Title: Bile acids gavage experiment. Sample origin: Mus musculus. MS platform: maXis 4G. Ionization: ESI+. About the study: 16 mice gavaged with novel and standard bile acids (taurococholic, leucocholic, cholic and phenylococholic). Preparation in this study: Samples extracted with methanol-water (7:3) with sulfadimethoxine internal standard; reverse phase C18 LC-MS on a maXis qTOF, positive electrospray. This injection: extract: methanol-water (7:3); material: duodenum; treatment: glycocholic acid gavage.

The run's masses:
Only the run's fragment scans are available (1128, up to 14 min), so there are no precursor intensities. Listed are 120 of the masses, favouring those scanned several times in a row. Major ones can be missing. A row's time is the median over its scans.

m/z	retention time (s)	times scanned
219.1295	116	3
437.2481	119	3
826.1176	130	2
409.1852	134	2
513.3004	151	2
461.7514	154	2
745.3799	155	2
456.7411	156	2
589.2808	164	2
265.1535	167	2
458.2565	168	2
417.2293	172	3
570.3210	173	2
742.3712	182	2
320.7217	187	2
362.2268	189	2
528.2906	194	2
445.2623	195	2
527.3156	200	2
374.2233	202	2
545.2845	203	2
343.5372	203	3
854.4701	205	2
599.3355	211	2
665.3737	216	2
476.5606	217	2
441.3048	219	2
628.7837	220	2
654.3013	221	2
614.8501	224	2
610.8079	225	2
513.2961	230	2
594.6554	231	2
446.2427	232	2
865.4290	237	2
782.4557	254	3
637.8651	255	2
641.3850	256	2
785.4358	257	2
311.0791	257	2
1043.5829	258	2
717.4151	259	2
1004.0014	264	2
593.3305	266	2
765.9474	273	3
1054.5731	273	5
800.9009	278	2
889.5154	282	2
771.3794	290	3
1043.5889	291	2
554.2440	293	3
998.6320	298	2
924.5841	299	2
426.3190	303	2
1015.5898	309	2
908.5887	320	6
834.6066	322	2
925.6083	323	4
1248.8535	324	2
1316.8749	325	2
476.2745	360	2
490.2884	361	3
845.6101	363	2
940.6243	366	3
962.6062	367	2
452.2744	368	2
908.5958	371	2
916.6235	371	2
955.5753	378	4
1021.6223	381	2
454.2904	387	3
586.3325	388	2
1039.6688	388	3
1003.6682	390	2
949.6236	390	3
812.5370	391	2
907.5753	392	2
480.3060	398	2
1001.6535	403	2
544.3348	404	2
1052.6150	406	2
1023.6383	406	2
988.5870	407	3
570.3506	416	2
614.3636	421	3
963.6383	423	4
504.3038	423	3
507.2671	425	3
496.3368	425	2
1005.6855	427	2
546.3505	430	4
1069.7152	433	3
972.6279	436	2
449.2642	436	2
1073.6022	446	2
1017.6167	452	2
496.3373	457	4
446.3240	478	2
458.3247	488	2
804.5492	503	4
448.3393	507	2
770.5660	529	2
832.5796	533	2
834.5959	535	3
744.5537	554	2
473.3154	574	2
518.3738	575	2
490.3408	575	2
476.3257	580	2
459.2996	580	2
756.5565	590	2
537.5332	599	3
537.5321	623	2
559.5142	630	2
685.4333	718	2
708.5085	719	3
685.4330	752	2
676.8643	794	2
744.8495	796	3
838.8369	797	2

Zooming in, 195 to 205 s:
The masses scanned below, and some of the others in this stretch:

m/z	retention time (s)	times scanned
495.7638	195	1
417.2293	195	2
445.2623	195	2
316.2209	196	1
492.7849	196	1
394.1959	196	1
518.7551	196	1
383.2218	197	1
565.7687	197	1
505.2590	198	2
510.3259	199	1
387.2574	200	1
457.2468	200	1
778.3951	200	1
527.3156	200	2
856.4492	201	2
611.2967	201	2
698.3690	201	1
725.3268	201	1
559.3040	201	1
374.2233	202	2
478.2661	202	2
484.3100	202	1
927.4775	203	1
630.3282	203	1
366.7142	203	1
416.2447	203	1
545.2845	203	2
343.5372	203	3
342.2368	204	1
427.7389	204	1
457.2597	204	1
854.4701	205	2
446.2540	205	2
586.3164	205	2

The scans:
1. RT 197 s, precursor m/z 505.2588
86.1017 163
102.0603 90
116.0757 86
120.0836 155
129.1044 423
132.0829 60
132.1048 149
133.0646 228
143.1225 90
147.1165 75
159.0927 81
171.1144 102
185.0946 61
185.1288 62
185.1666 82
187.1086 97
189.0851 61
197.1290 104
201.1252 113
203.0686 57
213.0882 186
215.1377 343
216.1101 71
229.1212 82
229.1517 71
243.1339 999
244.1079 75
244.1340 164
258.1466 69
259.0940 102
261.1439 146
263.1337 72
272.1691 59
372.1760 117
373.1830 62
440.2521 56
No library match. Formula: undetermined. Small ions: 159.0927 C10H11N2+.

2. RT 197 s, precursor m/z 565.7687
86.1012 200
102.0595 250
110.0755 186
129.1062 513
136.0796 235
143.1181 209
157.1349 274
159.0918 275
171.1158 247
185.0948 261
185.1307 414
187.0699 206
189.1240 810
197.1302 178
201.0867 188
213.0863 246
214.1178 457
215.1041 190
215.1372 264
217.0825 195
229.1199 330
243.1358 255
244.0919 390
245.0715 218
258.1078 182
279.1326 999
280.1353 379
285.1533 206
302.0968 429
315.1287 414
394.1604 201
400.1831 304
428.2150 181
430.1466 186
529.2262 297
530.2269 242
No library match. Formula: undetermined. Small ions: 159.0918 C10H11N2+, 143.1181 C7H15N2O+. Commonly read as 159.0918 (tryptophan immonium), though other structures fit.

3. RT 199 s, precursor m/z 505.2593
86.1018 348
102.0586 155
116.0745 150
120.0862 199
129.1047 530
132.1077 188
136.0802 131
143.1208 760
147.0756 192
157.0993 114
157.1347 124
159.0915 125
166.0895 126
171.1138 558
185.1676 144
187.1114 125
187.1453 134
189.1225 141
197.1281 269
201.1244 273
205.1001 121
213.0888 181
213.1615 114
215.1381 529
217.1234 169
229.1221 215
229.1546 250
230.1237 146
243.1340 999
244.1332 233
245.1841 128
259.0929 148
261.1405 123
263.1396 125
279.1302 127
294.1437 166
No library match. Formula: undetermined. Small ions: 171.1138 C8H15N2O2+, 157.1347 C8H17N2O+.

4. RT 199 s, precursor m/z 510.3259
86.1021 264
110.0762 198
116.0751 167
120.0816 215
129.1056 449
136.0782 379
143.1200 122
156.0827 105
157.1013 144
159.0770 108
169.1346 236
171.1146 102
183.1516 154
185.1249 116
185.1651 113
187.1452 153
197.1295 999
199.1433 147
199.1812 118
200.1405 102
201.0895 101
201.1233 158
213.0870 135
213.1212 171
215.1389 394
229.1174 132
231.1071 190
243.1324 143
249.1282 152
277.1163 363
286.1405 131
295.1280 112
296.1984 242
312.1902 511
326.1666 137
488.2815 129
Tentative composition C25H44N5O6+. Confidence 0.60.
Annotated peaks: 120.0816 C8H10N+; 157.1013 C12H13+; 159.0770 C6H11N2O3+; 169.1346 C9H17N2O+; 185.1651 C10H21N2O+; 187.1452 C9H19N2O2+; 197.1295 C10H17N2O2+; 199.1812 C11H23N2O+; 200.1405 C9H18N3O2+; 201.0895 C11H11N3O+•; 201.1233 C9H17N2O3+; 213.0870 C9H13N2O4+; 215.1389 C10H19N2O3+; 229.1174 C8H15N5O3+•; 249.1282 C18H17O+; 286.1405 C12H20N3O5+; 295.1280 C12H17N5O4+•; 296.1984 C15H26N3O3+

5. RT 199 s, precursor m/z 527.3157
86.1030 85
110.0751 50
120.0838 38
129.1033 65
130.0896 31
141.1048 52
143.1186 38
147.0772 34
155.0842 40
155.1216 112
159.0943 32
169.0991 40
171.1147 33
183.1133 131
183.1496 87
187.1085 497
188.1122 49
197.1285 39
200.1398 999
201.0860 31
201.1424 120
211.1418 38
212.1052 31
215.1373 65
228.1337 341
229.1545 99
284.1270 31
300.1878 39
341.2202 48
Tentative composition C24H43N6O7+. Confidence 0.69.
Annotated peaks: 129.1033 C6H13N2O+; 183.1133 C9H15N2O2+; 183.1496 C10H19N2O+; 187.1085 C8H15N2O3+; 200.1398 C9H18N3O2+; 228.1337 C8H16N6O2+•; 341.2202 C16H29N4O4+

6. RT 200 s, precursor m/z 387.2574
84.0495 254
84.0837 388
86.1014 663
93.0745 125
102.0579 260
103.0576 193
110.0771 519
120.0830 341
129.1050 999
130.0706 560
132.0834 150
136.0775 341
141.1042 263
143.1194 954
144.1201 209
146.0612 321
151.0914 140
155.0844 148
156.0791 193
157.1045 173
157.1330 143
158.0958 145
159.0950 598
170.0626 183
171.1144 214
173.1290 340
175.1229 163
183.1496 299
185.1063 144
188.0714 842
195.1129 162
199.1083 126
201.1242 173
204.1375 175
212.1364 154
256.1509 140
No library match. Formula: undetermined. Small ions: 173.1290 C8H17N2O2+.

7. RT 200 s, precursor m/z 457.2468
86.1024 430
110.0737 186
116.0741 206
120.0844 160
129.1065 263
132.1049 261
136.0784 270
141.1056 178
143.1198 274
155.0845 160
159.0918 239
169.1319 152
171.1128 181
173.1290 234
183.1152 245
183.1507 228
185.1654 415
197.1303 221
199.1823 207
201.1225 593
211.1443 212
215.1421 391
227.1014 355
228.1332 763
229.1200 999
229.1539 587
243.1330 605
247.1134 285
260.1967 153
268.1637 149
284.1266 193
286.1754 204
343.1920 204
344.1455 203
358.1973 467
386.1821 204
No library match. Formula: undetermined. Small ions: 173.1290 C8H17N2O2+, 159.0918 C10H11N2+. Commonly read as 159.0918 (tryptophan immonium), though other structures fit.

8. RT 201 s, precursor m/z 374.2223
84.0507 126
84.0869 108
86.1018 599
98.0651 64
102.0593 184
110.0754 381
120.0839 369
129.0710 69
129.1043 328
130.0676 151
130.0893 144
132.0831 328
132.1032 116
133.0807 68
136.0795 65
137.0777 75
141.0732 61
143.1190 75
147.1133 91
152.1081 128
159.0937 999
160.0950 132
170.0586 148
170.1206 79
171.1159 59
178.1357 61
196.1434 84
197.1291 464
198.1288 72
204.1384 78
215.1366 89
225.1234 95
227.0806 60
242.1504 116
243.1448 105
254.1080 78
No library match. Formula: undetermined. Small ions: 152.1081 C9H14NO+, 147.1133 C6H15N2O2+.

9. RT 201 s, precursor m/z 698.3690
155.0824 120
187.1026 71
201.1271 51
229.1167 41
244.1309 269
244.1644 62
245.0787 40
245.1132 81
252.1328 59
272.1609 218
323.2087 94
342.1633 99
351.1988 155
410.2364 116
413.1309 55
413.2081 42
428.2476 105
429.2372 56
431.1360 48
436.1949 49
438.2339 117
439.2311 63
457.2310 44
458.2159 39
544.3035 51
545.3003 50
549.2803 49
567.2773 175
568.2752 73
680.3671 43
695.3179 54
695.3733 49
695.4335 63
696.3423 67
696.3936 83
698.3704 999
Tentative composition C31H52N7O11+. This scan alone may not settle the call. Confidence 0.73.
Annotated peaks: 155.0824 C7H11N2O2+; 245.1132 C10H17N2O5+; 272.1609 C12H22N3O4+; 342.1633 C10H24N5O8+; 351.1988 C12H27N6O6+; 410.2364 C14H32N7O7+; 413.1309 C16H21N4O9+; 413.2081 C23H29N2O5+; 428.2476 C14H34N7O8+; 438.2339 C19H36NO10+; 457.2310 C20H33N4O8+; 458.2159 C20H32N3O9+; 544.3035 C29H42N3O7+; 549.2803 C23H41N4O11+; 567.2773 C25H39N6O9+; 698.3704 C31H52N7O11+ (precursor)

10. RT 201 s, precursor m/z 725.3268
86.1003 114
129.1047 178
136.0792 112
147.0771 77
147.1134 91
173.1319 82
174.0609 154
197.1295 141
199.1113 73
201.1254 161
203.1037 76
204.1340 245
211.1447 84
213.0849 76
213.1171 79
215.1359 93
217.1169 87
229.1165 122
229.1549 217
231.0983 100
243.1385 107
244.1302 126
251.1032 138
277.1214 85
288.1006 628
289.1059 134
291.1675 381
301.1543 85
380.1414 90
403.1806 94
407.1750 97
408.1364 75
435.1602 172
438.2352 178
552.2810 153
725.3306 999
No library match. Formula: undetermined. Small ions: 147.1134 C6H15N2O2+, 147.0771 C5H11N2O3+.

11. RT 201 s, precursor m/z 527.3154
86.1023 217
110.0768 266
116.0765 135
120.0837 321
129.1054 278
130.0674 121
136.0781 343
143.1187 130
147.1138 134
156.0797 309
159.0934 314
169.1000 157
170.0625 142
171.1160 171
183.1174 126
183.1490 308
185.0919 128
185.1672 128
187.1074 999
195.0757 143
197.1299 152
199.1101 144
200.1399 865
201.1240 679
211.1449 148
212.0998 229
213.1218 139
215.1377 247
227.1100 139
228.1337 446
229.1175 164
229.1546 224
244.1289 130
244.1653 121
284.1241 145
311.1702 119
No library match. Formula: undetermined. Small ions: 147.1138 C6H15N2O2+, 143.1187 C7H15N2O+.

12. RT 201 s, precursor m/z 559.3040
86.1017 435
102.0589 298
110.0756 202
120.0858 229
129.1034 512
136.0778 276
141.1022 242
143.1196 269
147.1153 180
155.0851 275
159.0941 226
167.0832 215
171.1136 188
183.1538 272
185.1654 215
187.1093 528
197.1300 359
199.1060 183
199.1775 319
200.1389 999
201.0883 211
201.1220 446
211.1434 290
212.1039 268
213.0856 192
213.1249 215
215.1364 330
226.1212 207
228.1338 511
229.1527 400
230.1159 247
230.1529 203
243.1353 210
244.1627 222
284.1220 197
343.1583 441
Likely formula C24H42N6O9 ([M+H]+, ion C24H43N6O9+). This scan alone may not settle the call. Confidence 0.83.
Ranked candidates for C24H42N6O9 [M+H]+: CC(C)CC(NC(=O)C(N)CC(N)=O)C(=O)NC(CC(=O)O)C(=O)NC(C(=O)NC(C(=O)O)C(C)C)C(C)C (in silico) (0.12); none of these (0.88)
Annotated peaks: 129.1034 C6H13N2O+; 141.1022 C7H13N2O+; 155.0851 C12H11+; 171.1136 C8H15N2O2+; 185.1654 C10H21N2O+; 187.1093 C8H15N2O3+; 197.1300 C10H17N2O2+; 211.1434 C9H17N5O+•; 212.1039 C9H14N3O3+; 213.1249 C10H17N2O3+; 228.1338 C8H16N6O2+•; 284.1220 C7H18N5O7+; 343.1583 C9H23N6O8+

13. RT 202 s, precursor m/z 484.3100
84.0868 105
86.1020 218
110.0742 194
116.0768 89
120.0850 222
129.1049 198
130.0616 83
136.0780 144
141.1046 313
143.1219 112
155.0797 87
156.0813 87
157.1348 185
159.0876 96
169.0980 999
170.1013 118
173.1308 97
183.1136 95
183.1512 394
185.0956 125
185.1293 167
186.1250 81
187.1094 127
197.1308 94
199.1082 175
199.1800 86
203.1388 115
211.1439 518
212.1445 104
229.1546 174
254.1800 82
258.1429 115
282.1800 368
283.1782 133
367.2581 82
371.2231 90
Likely formula C23H41N5O6 ([M+H]+, ion C23H42N5O6+). This scan alone may not settle the call. Confidence 0.91.
Annotated peaks: 130.0616 C4H8N3O2+; 156.0813 C11H10N+; 157.1348 C8H17N2O+; 159.0876 C5H11N4O2+; 169.0980 C8H13N2O2+; 183.1136 C9H15N2O2+; 185.0956 C11H11N3+•; 185.1293 C9H17N2O2+; 186.1250 C8H16N3O2+; 199.1082 C9H15N2O3+; 229.1546 C11H21N2O3+; 283.1782 C13H23N4O3+

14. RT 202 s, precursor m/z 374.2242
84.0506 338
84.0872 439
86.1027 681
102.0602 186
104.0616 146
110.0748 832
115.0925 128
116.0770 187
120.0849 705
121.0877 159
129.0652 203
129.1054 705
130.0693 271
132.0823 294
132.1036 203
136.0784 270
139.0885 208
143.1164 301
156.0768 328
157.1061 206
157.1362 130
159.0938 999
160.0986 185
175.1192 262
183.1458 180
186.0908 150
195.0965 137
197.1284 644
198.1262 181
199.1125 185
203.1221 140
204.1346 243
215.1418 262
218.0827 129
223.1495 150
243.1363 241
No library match. Formula: undetermined. Small ions: 156.0768 C6H10N3O2+.

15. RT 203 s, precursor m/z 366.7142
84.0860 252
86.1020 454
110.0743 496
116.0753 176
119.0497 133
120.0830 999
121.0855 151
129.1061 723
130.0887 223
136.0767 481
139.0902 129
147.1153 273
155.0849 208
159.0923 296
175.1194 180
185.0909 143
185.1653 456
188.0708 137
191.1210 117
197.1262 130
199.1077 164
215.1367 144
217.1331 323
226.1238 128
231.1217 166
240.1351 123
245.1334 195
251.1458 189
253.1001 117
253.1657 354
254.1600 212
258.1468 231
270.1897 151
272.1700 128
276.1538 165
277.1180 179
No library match. Formula: undetermined. Small ions: 159.0923 C10H11N2+, 136.0767 C8H10NO+. Commonly read as 159.0923 (tryptophan immonium), 136.0767 (tyrosine immonium), though other structures fit.

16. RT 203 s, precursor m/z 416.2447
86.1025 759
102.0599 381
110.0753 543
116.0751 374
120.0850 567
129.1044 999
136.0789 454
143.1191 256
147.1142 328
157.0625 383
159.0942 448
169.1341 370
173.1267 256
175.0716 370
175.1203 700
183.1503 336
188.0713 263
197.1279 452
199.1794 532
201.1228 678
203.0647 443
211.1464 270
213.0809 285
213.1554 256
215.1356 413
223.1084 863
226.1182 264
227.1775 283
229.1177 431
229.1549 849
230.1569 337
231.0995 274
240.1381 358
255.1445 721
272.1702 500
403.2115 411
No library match. Formula: undetermined. Small ions: 169.1341 C9H17N2O+.

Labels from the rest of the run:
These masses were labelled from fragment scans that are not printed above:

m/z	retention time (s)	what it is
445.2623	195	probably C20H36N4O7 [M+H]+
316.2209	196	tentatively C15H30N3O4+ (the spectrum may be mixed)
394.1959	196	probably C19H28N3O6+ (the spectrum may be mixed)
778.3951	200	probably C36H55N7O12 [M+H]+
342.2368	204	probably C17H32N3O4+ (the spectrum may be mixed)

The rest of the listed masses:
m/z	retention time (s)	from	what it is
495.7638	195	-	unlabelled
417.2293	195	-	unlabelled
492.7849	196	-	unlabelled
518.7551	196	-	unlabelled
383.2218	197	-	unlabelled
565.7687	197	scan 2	unlabelled
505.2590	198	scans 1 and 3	unlabelled
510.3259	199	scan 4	tentatively C25H44N5O6+
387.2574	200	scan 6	unlabelled
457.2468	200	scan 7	unlabelled
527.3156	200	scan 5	tentatively C24H43N6O7+
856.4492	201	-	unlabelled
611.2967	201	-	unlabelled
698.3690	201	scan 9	tentatively C31H52N7O11+
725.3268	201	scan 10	unlabelled
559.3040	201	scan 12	probably C24H42N6O9 [M+H]+
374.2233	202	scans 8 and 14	unlabelled
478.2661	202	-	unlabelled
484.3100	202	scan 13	probably C23H41N5O6 [M+H]+
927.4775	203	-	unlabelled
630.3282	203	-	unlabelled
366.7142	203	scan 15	unlabelled
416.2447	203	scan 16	unlabelled
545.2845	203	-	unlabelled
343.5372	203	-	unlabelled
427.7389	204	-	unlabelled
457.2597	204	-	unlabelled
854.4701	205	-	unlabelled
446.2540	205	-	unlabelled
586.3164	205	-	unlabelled